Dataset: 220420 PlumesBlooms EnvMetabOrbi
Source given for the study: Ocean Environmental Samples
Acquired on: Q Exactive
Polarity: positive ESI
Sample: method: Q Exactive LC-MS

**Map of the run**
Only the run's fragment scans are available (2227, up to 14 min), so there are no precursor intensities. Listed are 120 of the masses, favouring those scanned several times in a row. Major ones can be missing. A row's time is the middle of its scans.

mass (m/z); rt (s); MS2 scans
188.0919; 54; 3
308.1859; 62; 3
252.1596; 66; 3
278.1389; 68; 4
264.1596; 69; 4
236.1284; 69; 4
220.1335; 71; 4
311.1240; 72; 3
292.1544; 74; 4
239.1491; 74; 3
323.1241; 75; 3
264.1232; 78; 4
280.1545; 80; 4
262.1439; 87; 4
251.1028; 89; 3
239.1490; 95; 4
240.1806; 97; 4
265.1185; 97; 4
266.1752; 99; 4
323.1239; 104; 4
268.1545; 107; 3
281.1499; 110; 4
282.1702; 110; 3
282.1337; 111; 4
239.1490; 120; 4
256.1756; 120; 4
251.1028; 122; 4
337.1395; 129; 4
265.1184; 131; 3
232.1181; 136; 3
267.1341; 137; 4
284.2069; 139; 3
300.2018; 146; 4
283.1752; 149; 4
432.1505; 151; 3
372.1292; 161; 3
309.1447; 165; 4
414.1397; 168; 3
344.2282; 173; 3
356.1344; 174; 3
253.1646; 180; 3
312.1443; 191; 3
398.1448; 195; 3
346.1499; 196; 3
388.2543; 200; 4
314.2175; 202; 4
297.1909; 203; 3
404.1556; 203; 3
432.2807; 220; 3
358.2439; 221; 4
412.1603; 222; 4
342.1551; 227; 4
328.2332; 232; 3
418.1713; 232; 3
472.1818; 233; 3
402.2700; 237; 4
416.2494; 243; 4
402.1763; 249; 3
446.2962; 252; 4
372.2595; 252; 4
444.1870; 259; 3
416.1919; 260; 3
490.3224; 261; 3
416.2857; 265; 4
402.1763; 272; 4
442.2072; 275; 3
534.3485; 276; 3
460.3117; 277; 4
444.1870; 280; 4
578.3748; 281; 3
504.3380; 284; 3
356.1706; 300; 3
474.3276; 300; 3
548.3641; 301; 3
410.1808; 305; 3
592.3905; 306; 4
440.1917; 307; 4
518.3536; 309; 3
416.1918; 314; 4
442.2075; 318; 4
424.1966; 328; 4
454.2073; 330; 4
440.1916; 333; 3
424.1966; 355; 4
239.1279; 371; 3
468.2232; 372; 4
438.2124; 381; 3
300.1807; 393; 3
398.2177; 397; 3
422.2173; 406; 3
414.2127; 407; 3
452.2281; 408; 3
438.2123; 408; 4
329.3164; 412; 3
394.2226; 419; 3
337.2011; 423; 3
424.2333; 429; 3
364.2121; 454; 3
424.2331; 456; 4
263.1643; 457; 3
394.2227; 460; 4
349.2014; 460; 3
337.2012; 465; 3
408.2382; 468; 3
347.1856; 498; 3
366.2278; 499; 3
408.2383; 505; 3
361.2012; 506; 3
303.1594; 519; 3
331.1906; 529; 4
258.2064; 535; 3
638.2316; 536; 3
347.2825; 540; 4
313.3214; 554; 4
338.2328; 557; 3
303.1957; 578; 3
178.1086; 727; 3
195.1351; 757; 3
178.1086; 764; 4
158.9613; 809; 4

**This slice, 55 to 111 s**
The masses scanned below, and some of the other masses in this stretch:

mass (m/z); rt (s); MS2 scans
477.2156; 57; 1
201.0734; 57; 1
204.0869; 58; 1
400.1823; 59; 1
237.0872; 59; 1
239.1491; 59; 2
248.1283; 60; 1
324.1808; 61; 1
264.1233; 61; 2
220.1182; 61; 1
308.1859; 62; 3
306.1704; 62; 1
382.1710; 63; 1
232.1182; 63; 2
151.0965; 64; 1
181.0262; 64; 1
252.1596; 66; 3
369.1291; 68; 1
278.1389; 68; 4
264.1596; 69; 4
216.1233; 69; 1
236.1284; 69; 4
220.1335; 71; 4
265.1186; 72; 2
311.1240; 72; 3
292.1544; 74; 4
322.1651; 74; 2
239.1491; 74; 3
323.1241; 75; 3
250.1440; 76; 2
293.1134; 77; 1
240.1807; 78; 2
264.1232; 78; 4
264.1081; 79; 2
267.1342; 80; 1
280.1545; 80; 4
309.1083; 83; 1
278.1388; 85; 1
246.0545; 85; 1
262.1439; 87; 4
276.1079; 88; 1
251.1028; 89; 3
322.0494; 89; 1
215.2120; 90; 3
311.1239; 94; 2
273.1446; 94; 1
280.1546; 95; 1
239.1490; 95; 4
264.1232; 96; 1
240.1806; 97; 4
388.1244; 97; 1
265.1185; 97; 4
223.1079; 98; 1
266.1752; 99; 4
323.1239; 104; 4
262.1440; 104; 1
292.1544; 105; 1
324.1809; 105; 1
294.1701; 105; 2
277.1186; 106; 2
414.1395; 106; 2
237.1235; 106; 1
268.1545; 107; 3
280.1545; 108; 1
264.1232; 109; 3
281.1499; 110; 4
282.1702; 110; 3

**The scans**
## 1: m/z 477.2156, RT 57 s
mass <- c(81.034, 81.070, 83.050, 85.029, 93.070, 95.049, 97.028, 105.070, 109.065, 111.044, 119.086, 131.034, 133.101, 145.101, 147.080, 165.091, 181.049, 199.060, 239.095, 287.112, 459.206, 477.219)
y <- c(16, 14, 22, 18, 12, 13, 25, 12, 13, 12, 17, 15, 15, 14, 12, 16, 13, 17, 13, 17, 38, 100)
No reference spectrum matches. Formula: undetermined. Precursor loses H2O to 459.206. Small ions: 165.091 C10H13O2+, 145.101 C11H13+, 133.101 C10H13+, 131.034 C5H7O4+, 119.086 C9H11+, 111.044 C6H7O2+, 109.065 C7H9O+, 105.070 C8H9+, 97.028 C5H5O2+, 95.049 C6H7O+, 93.070 C7H9+, 85.029 C4H5O2+, 83.050 C5H7O+, 81.070 C6H9+, 81.034 C5H5O+.

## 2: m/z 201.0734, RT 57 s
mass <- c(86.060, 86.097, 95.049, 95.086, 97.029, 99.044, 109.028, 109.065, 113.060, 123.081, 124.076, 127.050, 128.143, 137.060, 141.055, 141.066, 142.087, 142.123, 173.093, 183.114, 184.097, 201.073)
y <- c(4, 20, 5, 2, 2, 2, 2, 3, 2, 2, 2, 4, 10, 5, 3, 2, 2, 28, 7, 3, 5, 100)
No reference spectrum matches. Formula: undetermined. Small ions: 141.066 C6H9N2O2+, 127.050 C5H7N2O2+.

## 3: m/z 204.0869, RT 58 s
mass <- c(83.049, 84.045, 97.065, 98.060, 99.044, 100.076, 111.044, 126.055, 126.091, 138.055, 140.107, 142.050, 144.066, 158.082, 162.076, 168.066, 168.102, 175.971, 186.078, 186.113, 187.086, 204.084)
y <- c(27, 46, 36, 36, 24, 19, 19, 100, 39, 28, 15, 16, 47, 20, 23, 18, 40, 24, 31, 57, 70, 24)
Composition C8H14NO5+; not identified further.
Fragment ions:
  m/z 83.049 C5H7O+ loss of C3H7NO4
  m/z 84.045 C4H6NO+ loss of C4H8O4
  m/z 97.065 C6H9O+ loss of C2H5NO4
  m/z 98.060 C5H8NO+ loss of C3H6O4
  m/z 99.044 C5H7O2+ loss of C3H7NO3
  m/z 100.076 C5H10NO+ loss of C3H4O4
  m/z 111.044 C6H7O2+ loss of C2H7NO3
  m/z 126.055 C6H8NO2+ loss of C2H6O3
  m/z 126.091 C7H12NO+ loss of CH2O4
  m/z 138.055 C7H8NO2+
  m/z 142.050 C6H8NO3+ loss of C2H6O2
  m/z 144.066 C6H10NO3+ loss of C2H4O2
  m/z 158.082 C7H12NO3+ loss of CH2O2
  m/z 162.076 C6H12NO4+ loss of C2H2O
  m/z 168.066 C8H10NO3+ loss of 2 H2O

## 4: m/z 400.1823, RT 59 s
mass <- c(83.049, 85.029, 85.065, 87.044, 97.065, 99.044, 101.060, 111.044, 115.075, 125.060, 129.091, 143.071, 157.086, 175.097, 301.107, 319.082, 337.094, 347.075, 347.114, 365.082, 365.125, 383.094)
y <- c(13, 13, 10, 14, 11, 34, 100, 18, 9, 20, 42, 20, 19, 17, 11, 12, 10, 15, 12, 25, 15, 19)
Ion formula probably C15H30NO11+. Another ion of the same compound would help confirm this.
Fragment ions:
  m/z 83.049 C5H7O+
  m/z 85.029 C4H5O2+
  m/z 85.065 C5H9O+
  m/z 87.044 C4H7O2+
  m/z 97.065 C6H9O+
  m/z 99.044 C5H7O2+
  m/z 101.060 C5H9O2+
  m/z 111.044 C6H7O2+
  m/z 115.075 C6H11O2+
  m/z 125.060 C7H9O2+
  m/z 129.091 C7H13O2+
  m/z 143.071 C7H11O3+
  m/z 157.086 C8H13O3+
  m/z 175.097 C8H15O4+

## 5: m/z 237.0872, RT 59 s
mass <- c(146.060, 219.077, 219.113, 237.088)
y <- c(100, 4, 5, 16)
Composition C11H13N2O4+; not identified further.
Fragment ions:
  m/z 146.060 C9H8NO+ loss of C2H5NO3
  m/z 237.088 C11H13N2O4+ (precursor)
Possible structures for C11H12N2O4 [M+H]+ (probability):
  3-(3-hydroxy-2-oxo-2,3-dihydro-1H-indol-3-yl)-alanine, NC(CC1(O)C(=O)Nc2ccccc21)C(=O)O 0.34
  O=C(O)C(Cc1c[nH]c2ccc(O)cc12)NO 0.06
  Formylkynurenine, NC(CC(=O)c1ccccc1NC=O)C(=O)O 0.04
  other 0.56

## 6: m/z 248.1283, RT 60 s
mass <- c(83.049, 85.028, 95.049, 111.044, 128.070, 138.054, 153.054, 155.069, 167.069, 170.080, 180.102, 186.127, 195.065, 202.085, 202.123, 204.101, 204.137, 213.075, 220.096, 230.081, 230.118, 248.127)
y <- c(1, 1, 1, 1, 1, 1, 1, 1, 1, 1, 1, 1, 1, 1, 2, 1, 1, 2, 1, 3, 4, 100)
Composition C14H18NO3+; not identified further.
Fragment ions:
  m/z 83.049 C5H7O+ loss of C9H11NO2
  m/z 85.028 C4H5O2+ loss of C10H13NO
  m/z 95.049 C6H7O+ loss of C8H11NO2
  m/z 111.044 C6H7O2+ loss of C8H11NO
  m/z 128.070 C6H10NO2+ loss of C8H8O
  m/z 138.054 C7H8NO2+ loss of C7H10O
  m/z 153.054 C8H9O3+ loss of C6H9N
  m/z 167.069 C9H11O3+ loss of C5H7N
  m/z 180.102 C10H14NO2+ loss of C4H4O
  m/z 202.123 C13H16NO+ loss of CH2O2
  m/z 220.096 C12H14NO3+ loss of C2H4
  m/z 230.118 C14H16NO2+ loss of H2O
  m/z 248.127 C14H18NO3+ (precursor)

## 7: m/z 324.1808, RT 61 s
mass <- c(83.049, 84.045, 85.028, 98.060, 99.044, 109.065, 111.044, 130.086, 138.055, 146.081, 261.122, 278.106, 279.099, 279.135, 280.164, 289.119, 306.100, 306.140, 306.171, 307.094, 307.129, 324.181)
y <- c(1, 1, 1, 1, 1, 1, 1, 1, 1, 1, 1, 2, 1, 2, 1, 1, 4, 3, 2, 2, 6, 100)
Composition C17H26NO5+; not identified further. Another ion of the same compound would help confirm this.

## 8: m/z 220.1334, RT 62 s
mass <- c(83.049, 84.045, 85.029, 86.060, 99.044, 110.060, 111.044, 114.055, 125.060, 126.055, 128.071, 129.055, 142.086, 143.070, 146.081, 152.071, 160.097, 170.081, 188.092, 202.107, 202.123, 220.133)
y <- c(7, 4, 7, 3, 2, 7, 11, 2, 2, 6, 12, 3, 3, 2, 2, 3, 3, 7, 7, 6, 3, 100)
C13H18NO2+; most likely C13H17NO2 as [M+H]+. No structure assigned.
Fragment ions:
  m/z 83.049 C5H7O+ loss of C8H11NO
  m/z 84.045 C4H6NO+ loss of C9H12O
  m/z 85.029 C4H5O2+ loss of C9H13N
  m/z 86.060 C4H8NO+ loss of C9H10O
  m/z 99.044 C5H7O2+ loss of C8H11N
  m/z 110.060 C6H8NO+ loss of C7H10O
  m/z 111.044 C6H7O2+ loss of C7H11N
  m/z 114.055 C5H8NO2+ loss of C8H10
  m/z 125.060 C7H9O2+ loss of C6H9N
  m/z 126.055 C6H8NO2+ loss of C7H10
  m/z 128.071 C6H10NO2+ loss of C7H8
  m/z 142.086 C7H12NO2+ loss of C6H6
  m/z 152.071 C8H10NO2+ loss of C5H8
  m/z 202.123 C13H16NO+ loss of H2O
  m/z 220.133 C13H18NO2+ (precursor)

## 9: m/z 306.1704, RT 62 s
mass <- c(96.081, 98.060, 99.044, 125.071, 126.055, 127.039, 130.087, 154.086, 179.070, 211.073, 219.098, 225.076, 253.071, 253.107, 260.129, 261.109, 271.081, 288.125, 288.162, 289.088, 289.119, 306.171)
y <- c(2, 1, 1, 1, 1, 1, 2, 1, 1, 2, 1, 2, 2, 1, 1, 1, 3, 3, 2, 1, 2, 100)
Composition C17H24NO4+; not identified further. A better scan would help confirm this.
Fragment ions:
  m/z 96.081 C6H10N+
  m/z 98.060 C5H8NO+
  m/z 99.044 C5H7O2+
  m/z 126.055 C6H8NO2+ loss of C11H16O2
  m/z 127.039 C6H7O3+ loss of C11H17NO
  m/z 130.087 C6H12NO2+ loss of C11H12O2
  m/z 154.086 C8H12NO2+ loss of C9H12O2
  m/z 179.070 C10H11O3+ loss of C7H13NO
  m/z 260.129 C15H18NO3+ loss of C2H6O
  m/z 306.171 C17H24NO4+ (precursor)

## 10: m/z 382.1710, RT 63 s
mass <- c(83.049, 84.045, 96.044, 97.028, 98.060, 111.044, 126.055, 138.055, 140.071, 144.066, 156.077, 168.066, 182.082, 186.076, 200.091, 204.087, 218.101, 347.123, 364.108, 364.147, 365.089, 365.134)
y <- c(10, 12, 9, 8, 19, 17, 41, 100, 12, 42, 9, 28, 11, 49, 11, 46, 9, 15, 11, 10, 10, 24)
C15H28NO10+; most likely C15H27NO10 as [M+H]+. No structure assigned. Class: Organooxygen compounds.
Fragment ions:
  m/z 83.049 C5H7O+
  m/z 84.045 C4H6NO+
  m/z 96.044 C5H6NO+
  m/z 97.028 C5H5O2+
  m/z 98.060 C5H8NO+
  m/z 111.044 C6H7O2+
  m/z 126.055 C6H8NO2+
  m/z 138.055 C7H8NO2+
  m/z 140.071 C7H10NO2+
  m/z 144.066 C6H10NO3+
  m/z 168.066 C8H10NO3+
  m/z 182.082 C9H12NO3+
  m/z 186.076 C8H12NO4+ loss of C7H16O6
  m/z 200.091 C9H14NO4+ loss of C6H14O6
  m/z 204.087 C8H14NO5+ loss of C7H14O5

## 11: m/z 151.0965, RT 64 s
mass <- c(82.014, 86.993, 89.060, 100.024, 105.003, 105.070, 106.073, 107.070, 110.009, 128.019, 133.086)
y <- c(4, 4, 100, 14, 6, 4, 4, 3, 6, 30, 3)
[M+H]+ of C6H14O4, probably Triethylene glycol, OCCOCCOCCO. Class: Organooxygen compounds.
Fragment ions:
  m/z 89.060 C4H9O2+ from *CCOCCO
Possible structures for C6H14O4 [M+H]+ (probability):
  Triethylene glycol, OCCOCCOCCO 0.80
  other 0.20

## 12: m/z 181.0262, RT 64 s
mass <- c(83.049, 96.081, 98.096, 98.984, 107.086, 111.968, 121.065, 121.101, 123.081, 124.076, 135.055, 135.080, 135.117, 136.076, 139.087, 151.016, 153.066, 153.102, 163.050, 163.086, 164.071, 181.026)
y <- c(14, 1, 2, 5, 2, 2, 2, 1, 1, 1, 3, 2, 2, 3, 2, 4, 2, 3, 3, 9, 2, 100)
Ion formula probably C5H10O5P+. The call may need more than this one scan.

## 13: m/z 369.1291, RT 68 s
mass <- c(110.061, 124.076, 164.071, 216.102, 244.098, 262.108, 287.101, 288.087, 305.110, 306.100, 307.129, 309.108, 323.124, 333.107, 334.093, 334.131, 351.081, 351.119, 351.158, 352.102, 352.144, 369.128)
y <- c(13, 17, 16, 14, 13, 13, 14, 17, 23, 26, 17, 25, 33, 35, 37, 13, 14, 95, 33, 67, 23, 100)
Best formula C16H20N2O8 as [M+H]+; not identified further.
Fragment ions:
  m/z 110.061 C6H8NO+
  m/z 124.076 C7H10NO+
  m/z 164.071 C9H10NO2+
  m/z 216.102 C13H14NO2+ loss of C3H7NO6
  m/z 244.098 C14H14NO3+ loss of C2H7NO5
  m/z 262.108 C14H16NO4+ loss of C2H5NO4
  m/z 288.087 C15H14NO5+
  m/z 307.129 C15H19N2O5+ loss of CH2O3
  m/z 309.108 C14H17N2O6+ loss of C2H4O2
  m/z 323.124 C15H19N2O6+ loss of CH2O2
  m/z 334.093 C16H16NO7+ loss of H2O + NH3
  m/z 351.119 C16H19N2O7+ loss of H2O
  m/z 352.102 C16H18NO8+ loss of NH3
  m/z 369.128 C16H21N2O8+ (precursor)

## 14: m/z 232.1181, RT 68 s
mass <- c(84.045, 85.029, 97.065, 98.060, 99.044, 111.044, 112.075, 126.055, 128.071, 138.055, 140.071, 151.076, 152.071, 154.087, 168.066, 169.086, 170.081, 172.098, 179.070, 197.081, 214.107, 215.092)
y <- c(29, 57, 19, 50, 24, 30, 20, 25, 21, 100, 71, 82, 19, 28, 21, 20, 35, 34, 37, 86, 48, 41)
Composition C10H18NO5+; not identified further. A better scan would help confirm this.
Fragment ions:
  m/z 84.045 C4H6NO+ loss of C6H12O4
  m/z 85.029 C4H5O2+ loss of C6H13NO3
  m/z 97.065 C6H9O+ loss of C4H9NO4
  m/z 98.060 C5H8NO+ loss of C5H10O4
  m/z 99.044 C5H7O2+ loss of C5H11NO3
  m/z 111.044 C6H7O2+ loss of C4H11NO3
  m/z 112.075 C6H10NO+ loss of C4H8O4
  m/z 126.055 C6H8NO2+ loss of C4H10O3
  m/z 128.071 C6H10NO2+ loss of C4H8O3
  m/z 138.055 C7H8NO2+
  m/z 140.071 C7H10NO2+ loss of C3H8O3
  m/z 151.076 C9H11O2+
  m/z 152.071 C8H10NO2+
  m/z 154.087 C8H12NO2+ loss of C2H6O3
  m/z 168.066 C8H10NO3+
  m/z 169.086 C9H13O3+ loss of CH5NO2
  m/z 170.081 C8H12NO3+ loss of C2H6O2
  m/z 172.098 C8H14NO3+ loss of C2H4O2
  m/z 179.070 C10H11O3+ loss of 2 H2O + NH3
  m/z 197.081 C10H13O4+ loss of H2O + NH3
  m/z 214.107 C10H16NO4+ loss of H2O
  m/z 215.092 C10H15O5+ loss of NH3

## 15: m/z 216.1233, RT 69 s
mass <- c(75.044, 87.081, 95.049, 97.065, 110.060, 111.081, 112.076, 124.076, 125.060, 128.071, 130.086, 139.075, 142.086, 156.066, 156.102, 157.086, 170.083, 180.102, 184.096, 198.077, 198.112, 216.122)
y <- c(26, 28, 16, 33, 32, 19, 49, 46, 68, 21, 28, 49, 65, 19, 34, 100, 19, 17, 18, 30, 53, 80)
Composition C10H18NO4+; not identified further.
Fragment ions:
  m/z 75.044 C3H7O2+ loss of C7H11NO2
  m/z 87.081 C5H11O+ loss of C5H7NO3
  m/z 95.049 C6H7O+ loss of C4H11NO3
  m/z 97.065 C6H9O+ loss of C4H9NO3
  m/z 110.060 C6H8NO+ loss of C4H10O3
  m/z 111.081 C7H11O+ loss of C3H7NO3
  m/z 112.076 C6H10NO+ loss of C4H8O3
  m/z 124.076 C7H10NO+ loss of C3H8O3
  m/z 125.060 C7H9O2+ loss of C3H9NO2
  m/z 128.071 C6H10NO2+ loss of C4H8O2
  m/z 130.086 C6H12NO2+ loss of C4H6O2
  m/z 139.075 C8H11O2+ loss of C2H7NO2
  m/z 142.086 C7H12NO2+ loss of C3H6O2
  m/z 156.066 C7H10NO3+ loss of C3H8O
  m/z 156.102 C8H14NO2+ loss of C2H4O2
  m/z 157.086 C8H13O3+ loss of C2H5NO
  m/z 180.102 C10H14NO2+ loss of 2 H2O
  m/z 184.096 C9H14NO3+ loss of CH4O
  m/z 198.112 C10H16NO3+ loss of H2O
  m/z 216.122 C10H18NO4+ (precursor)

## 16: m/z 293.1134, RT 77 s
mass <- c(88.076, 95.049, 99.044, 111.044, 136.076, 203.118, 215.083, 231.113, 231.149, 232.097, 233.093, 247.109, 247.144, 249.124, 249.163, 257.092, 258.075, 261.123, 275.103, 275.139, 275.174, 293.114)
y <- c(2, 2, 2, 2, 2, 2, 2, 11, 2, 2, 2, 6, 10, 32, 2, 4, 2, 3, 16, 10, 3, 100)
Composition C14H17N2O5+; not identified further.
Fragment ions:
  m/z 88.076 C4H10NO+
  m/z 95.049 C6H7O+ loss of C8H10N2O4
  m/z 99.044 C5H7O2+ loss of C9H10N2O3
  m/z 111.044 C6H7O2+ loss of C8H10N2O3
  m/z 136.076 C8H10NO+ loss of C6H7NO4
  m/z 203.118 C12H15N2O+ loss of C2H2O4
  m/z 231.113 C13H15N2O2+ loss of CH2O3
  m/z 232.097 C13H14NO3+ loss of CH3NO2
  m/z 233.093 C12H13N2O3+ loss of C2H4O2
  m/z 249.124 C13H17N2O3+ loss of CO2
  m/z 257.092 C14H13N2O3+ loss of 2 H2O
  m/z 275.103 C14H15N2O4+ loss of H2O
  m/z 293.114 C14H17N2O5+ (precursor)

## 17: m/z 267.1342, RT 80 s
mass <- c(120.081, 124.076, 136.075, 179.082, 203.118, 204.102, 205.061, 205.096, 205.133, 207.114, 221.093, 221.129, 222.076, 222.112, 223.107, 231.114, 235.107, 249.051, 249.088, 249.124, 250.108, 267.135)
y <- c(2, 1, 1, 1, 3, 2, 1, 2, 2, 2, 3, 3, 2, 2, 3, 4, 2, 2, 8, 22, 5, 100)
C13H19N2O4+; most likely C13H18N2O4 as [M+H]+. No structure assigned.
Fragment ions:
  m/z 120.081 C8H10N+ loss of C5H9NO4
  m/z 124.076 C7H10NO+ loss of C6H9NO3
  m/z 136.075 C8H10NO+ loss of C5H9NO3
  m/z 179.082 C9H11N2O2+ loss of C4H8O2
  m/z 203.118 C12H15N2O+ loss of CH2O2 + H2O
  m/z 204.102 C12H14NO2+ loss of CH5NO2
  m/z 205.061 C10H9N2O3+
  m/z 205.133 C12H17N2O+ loss of CH2O3
  m/z 221.093 C11H13N2O3+ loss of C2H6O
  m/z 221.129 C12H17N2O2+ loss of CH2O2
  m/z 222.076 C11H12NO4+ loss of C2H7N
  m/z 222.112 C12H16NO3+ loss of CH3NO
  m/z 223.107 C11H15N2O3+ loss of C2H4O
  m/z 231.114 C13H15N2O2+ loss of 2 H2O
  m/z 235.107 C12H15N2O3+ loss of CH4O
  m/z 249.124 C13H17N2O3+ loss of H2O
  m/z 250.108 C13H16NO4+ loss of NH3
  m/z 267.135 C13H19N2O4+ (precursor)

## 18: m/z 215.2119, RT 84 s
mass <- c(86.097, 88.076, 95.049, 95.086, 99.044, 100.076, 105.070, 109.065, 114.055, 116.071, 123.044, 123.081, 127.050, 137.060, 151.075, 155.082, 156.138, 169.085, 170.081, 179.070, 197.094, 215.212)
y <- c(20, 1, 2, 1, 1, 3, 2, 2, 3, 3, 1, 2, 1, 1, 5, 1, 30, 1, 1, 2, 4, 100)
C12H27N2O+; most likely C12H26N2O as [M+H]+. No structure assigned.
Fragment ions:
  m/z 86.097 C5H12N+ loss of C7H15NO
  m/z 88.076 C4H10NO+ loss of C8H17N
  m/z 95.049 C6H7O+
  m/z 95.086 C7H11+
  m/z 100.076 C5H10NO+ loss of C7H17N
  m/z 105.070 C8H9+
  m/z 109.065 C7H9O+
  m/z 156.138 C9H18NO+ loss of C3H9N
  m/z 215.212 C12H27N2O+ (precursor)

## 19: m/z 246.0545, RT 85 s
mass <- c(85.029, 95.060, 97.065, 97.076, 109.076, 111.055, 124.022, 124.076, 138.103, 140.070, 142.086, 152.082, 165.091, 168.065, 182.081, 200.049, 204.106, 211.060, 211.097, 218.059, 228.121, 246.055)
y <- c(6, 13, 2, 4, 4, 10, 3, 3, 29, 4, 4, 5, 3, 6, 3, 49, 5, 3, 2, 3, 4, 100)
Ion formula probably C8H12N3O4S+.
Fragment ions:
  m/z 85.029 C4H5O2+ loss of C4H7N3O2S
  m/z 95.060 C5H7N2+ loss of C3H5NO4S
  m/z 97.076 C5H9N2+ loss of C3H3NO4S
  m/z 109.076 C6H9N2+ loss of C2H3NO4S
  m/z 111.055 C5H7N2O+ loss of C3H5NO3S
  m/z 124.022 C6H6NS+ loss of C2H6N2O4
  m/z 124.076 C7H10NO+ loss of CH2N2O3S
  m/z 138.103 C7H12N3+ loss of CO4S
  m/z 140.070 C7H10NO2+ loss of CH2N2O2S
  m/z 142.086 C7H12NO2+ loss of CN2O2S
  m/z 152.082 C7H10N3O+ loss of CH2O3S
  m/z 168.065 C8H10NO3+ loss of H2N2OS
  m/z 200.049 C7H10N3O2S+ loss of CH2O2
  m/z 218.059 C7H12N3O3S+ loss of CO
  m/z 246.055 C8H12N3O4S+ (precursor)

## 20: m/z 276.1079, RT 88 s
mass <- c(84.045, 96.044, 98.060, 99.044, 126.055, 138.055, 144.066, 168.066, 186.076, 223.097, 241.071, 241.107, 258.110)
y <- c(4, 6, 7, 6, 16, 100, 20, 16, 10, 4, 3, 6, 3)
[M+H-H2O]+ of C11H19NO8, probably N-Acetylmuramic Acid, CC(=O)NC1C(O)OC(CO)C(O)C1OC(C)C(=O)O. Class: Organooxygen compounds.
Fragment ions:
  m/z 96.044 C5H6NO+ loss of C6H12O6
  m/z 98.060 C5H8NO+ loss of C6H10O6
  m/z 99.044 C5H7O2+ loss of C6H11NO5
  m/z 126.055 C6H8NO2+ loss of C5H10O5
  m/z 138.055 C7H8NO2+ loss of C4H10O5
  m/z 144.066 C6H10NO3+ loss of C5H8O4
  m/z 168.066 C8H10NO3+ loss of C3H8O4
  m/z 186.076 C8H12NO4+ loss of C3H6O3
Possible structures (probability):
  N-Acetylmuramic Acid, CC(=O)NC1C(O)OC(CO)C(O)C1OC(C)C(=O)O as [M+H-H2O]+ 0.75
  CC(O)=NC1C2OCC(O2)C(O)C1OC(C)C(=O)O as [M+H]+ 0.13
  other 0.12

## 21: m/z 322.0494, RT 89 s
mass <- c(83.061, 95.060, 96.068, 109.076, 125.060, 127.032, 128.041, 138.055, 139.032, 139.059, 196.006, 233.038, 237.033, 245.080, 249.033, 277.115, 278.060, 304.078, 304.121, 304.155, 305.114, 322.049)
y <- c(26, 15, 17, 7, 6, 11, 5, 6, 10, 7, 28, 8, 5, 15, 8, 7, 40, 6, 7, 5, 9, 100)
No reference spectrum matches. Candidate ion formulas, none certain: C13H12N3O5S+, score 0.84. Top candidate: [M+H]+ of C13H11N3O5S. If C13H12N3O5S+: assigned ions: 278.060 C12H12N3O3S+, 249.033 C11H9N2O3S+, 237.033 C10H9N2O3S+, 233.038 C11H9N2O2S+, 196.006 C8H6NO3S+, 139.032 C6H7N2S+, 138.055 C7H8NO2+, 127.032 C5H7N2S+, 125.060 C7H9O2+, 95.060 C5H7N2+, 83.061 C4H7N2+. Precursor loses CO2 to 278.060.

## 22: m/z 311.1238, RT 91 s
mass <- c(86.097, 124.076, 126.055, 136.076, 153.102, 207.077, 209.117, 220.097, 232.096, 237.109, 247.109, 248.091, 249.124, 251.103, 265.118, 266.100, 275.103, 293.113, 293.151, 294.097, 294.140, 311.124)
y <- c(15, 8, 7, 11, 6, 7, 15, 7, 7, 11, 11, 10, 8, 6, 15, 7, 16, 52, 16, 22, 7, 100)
Composition C14H19N2O6+; not identified further.
Fragment ions:
  m/z 86.097 C5H12N+
  m/z 124.076 C7H10NO+ loss of C7H9NO5
  m/z 126.055 C6H8NO2+ loss of C8H11NO4
  m/z 136.076 C8H10NO+ loss of C6H9NO5
  m/z 153.102 C8H13N2O+ loss of C6H6O5
  m/z 207.077 C10H11N2O3+ loss of C4H8O3
  m/z 209.117 C12H17O3+ loss of C2H2N2O3
  m/z 220.097 C12H14NO3+ loss of C2H5NO3
  m/z 232.096 C13H14NO3+ loss of CH5NO3
  m/z 247.109 C13H15N2O3+ loss of CH2O2 + H2O
  m/z 248.091 C13H14NO4+ loss of CH5NO2
  m/z 249.124 C13H17N2O3+ loss of CH2O3
  m/z 251.103 C12H15N2O4+ loss of C2H4O2
  m/z 265.118 C13H17N2O4+ loss of CH2O2
  m/z 275.103 C14H15N2O4+ loss of 2 H2O
  m/z 293.113 C14H17N2O5+ loss of H2O
  m/z 294.097 C14H16NO6+ loss of NH3
  m/z 311.124 C14H19N2O6+ (precursor)

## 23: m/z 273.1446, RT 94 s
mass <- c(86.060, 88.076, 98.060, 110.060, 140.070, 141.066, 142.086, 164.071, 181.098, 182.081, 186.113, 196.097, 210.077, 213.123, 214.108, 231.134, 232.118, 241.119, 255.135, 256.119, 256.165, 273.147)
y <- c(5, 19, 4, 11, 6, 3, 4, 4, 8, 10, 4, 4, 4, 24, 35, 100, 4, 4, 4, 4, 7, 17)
Composition C12H21N2O5+; not identified further.
Fragment ions:
  m/z 86.060 C4H8NO+ loss of C8H13NO4
  m/z 88.076 C4H10NO+ loss of C8H11NO4
  m/z 110.060 C6H8NO+ loss of C6H13NO4
  m/z 140.070 C7H10NO2+ loss of C5H11NO3
  m/z 181.098 C9H13N2O2+ loss of C3H8O3
  m/z 182.081 C9H12NO3+ loss of C3H9NO2
  m/z 196.097 C10H14NO3+ loss of C2H7NO2
  m/z 210.077 C10H12NO4+
  m/z 213.123 C10H17N2O3+ loss of C2H4O2
  m/z 214.108 C10H16NO4+ loss of C2H5NO
  m/z 231.134 C10H19N2O4+ loss of C2H2O
  m/z 241.119 C11H17N2O4+ loss of CH4O
  m/z 255.135 C12H19N2O4+ loss of H2O
  m/z 256.119 C12H18NO5+ loss of NH3
  m/z 273.147 C12H21N2O5+ (precursor)

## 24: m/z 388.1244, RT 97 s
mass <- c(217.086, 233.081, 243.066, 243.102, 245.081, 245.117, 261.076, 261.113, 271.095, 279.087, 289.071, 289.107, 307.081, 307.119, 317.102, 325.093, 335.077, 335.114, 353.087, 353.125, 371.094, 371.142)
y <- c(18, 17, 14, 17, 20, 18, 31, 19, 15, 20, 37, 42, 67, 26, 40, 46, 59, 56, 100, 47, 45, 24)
C16H22NO10+; most likely C16H18O10 as [M+NH4]+. No structure assigned.
Fragment ions:
  m/z 217.086 C13H13O3+ loss of C3H9NO7
  m/z 233.081 C13H13O4+ loss of C3H9NO6
  m/z 243.066 C14H11O4+
  m/z 243.102 C15H15O3+
  m/z 245.081 C14H13O4+
  m/z 245.117 C15H17O3+ loss of CH5NO7
  m/z 261.076 C14H13O5+
  m/z 261.113 C15H17O4+ loss of CH5NO6
  m/z 279.087 C14H15O6+ loss of C2H7NO4
  m/z 289.071 C15H13O6+
  m/z 307.081 C15H15O7+
  m/z 335.077 C16H15O8+ loss of 2 H2O + NH3
  m/z 353.087 C16H17O9+ loss of H2O + NH3

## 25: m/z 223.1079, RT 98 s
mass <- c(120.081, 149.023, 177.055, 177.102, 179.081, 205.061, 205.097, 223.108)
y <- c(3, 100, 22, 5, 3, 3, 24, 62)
C11H15N2O3+; most likely C11H14N2O3 as [M+H]+. No structure assigned.
Fragment ions:
  m/z 149.023 C8H5O3+ loss of C3H10N2
  m/z 177.055 C10H9O3+ loss of CH6N2
  m/z 177.102 C10H13N2O+ loss of CH2O2
  m/z 205.097 C11H13N2O2+ loss of H2O
  m/z 223.108 C11H15N2O3+ (precursor)

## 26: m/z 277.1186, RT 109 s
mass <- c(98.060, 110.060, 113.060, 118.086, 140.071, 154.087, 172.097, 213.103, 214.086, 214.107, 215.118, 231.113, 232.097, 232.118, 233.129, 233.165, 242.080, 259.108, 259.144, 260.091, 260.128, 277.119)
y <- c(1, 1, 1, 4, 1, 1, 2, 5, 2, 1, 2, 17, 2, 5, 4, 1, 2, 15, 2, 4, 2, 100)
Composition C14H17N2O4+; not identified further.
Fragment ions:
  m/z 98.060 C5H8NO+ loss of C9H9NO3
  m/z 110.060 C6H8NO+ loss of C8H9NO3
  m/z 113.060 C6H9O2+ loss of C8H8N2O2
  m/z 118.086 C5H12NO2+ loss of C9H5NO2
  m/z 140.071 C7H10NO2+ loss of C7H7NO2
  m/z 154.087 C8H12NO2+ loss of C6H5NO2
  m/z 172.097 C8H14NO3+ loss of C6H3NO
  m/z 213.103 C13H13N2O+ loss of CH2O2 + H2O
  m/z 214.086 C13H12NO2+ loss of CH5NO2
  m/z 215.118 C13H15N2O+ loss of CH2O3
  m/z 231.113 C13H15N2O2+ loss of CH2O2
  m/z 232.097 C13H14NO3+ loss of CH3NO
  m/z 233.129 C13H17N2O2+ loss of CO2
  m/z 242.080 C14H12NO3+ loss of H2O + NH3
  m/z 259.108 C14H15N2O3+ loss of H2O
  m/z 260.091 C14H14NO4+ loss of NH3
  m/z 277.119 C14H17N2O4+ (precursor)

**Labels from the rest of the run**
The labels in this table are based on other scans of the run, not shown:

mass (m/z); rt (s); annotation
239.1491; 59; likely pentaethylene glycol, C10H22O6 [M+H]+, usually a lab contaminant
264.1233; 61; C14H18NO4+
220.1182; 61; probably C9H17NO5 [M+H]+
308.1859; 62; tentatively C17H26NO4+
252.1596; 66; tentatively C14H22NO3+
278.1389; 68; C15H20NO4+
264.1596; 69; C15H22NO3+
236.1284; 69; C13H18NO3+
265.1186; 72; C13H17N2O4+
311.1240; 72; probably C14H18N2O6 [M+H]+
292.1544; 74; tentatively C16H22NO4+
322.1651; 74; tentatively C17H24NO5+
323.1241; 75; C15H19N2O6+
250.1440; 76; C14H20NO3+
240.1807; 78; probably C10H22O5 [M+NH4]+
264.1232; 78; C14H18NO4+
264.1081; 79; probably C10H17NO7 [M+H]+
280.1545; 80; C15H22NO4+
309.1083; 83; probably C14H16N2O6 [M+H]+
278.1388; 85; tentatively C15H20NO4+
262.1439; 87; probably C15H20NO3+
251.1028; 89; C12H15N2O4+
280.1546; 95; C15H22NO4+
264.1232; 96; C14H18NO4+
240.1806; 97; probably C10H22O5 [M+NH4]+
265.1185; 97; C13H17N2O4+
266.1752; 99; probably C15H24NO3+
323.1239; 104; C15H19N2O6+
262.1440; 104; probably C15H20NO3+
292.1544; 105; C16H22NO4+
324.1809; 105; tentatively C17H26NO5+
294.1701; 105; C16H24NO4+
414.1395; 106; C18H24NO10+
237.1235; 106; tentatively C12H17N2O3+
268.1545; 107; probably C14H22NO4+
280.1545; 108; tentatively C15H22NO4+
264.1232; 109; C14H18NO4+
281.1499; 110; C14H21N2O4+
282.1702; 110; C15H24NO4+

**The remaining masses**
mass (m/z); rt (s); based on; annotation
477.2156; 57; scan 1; unlabelled
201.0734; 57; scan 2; unlabelled
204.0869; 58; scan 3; C8H14NO5+
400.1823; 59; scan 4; tentatively C15H30NO11+
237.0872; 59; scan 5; C11H13N2O4+
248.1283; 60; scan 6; C14H18NO3+
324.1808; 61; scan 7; probably C17H26NO5+
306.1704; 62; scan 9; probably C17H24NO4+
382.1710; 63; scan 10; probably C15H27NO10 [M+H]+
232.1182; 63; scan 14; probably C10H18NO5+
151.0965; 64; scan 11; likely Triethylene glycol, C6H14O4 [M+H]+, usually a lab contaminant
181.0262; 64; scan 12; tentatively C5H10O5P+
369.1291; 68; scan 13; probably C16H20N2O8 [M+H]+
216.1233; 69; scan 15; C10H18NO4+
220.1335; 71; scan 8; probably C13H17NO2 [M+H]+
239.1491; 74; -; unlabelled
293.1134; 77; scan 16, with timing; probably [M+H-H2O]+ of the molecule that gives 311.1240 (C14H18N2O6)
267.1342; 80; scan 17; probably C13H18N2O4 [M+H]+
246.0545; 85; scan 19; tentatively C8H12N3O4S+
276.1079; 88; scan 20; likely N-Acetylmuramic Acid, C11H19NO8 [M+H-H2O]+
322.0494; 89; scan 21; unlabelled
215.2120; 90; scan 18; probably C12H26N2O [M+H]+
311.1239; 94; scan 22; C14H19N2O6+
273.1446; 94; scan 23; C12H21N2O5+
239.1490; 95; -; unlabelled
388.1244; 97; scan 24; probably C16H18O10 [M+NH4]+
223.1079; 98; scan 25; probably C11H14N2O3 [M+H]+
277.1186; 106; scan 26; C14H17N2O4+

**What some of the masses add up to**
- At 72 s, 2 masses probably come from one molecule, C14H18N2O6: 311.1240 [M+H]+ and 293.1134 [M+H-H2O]+.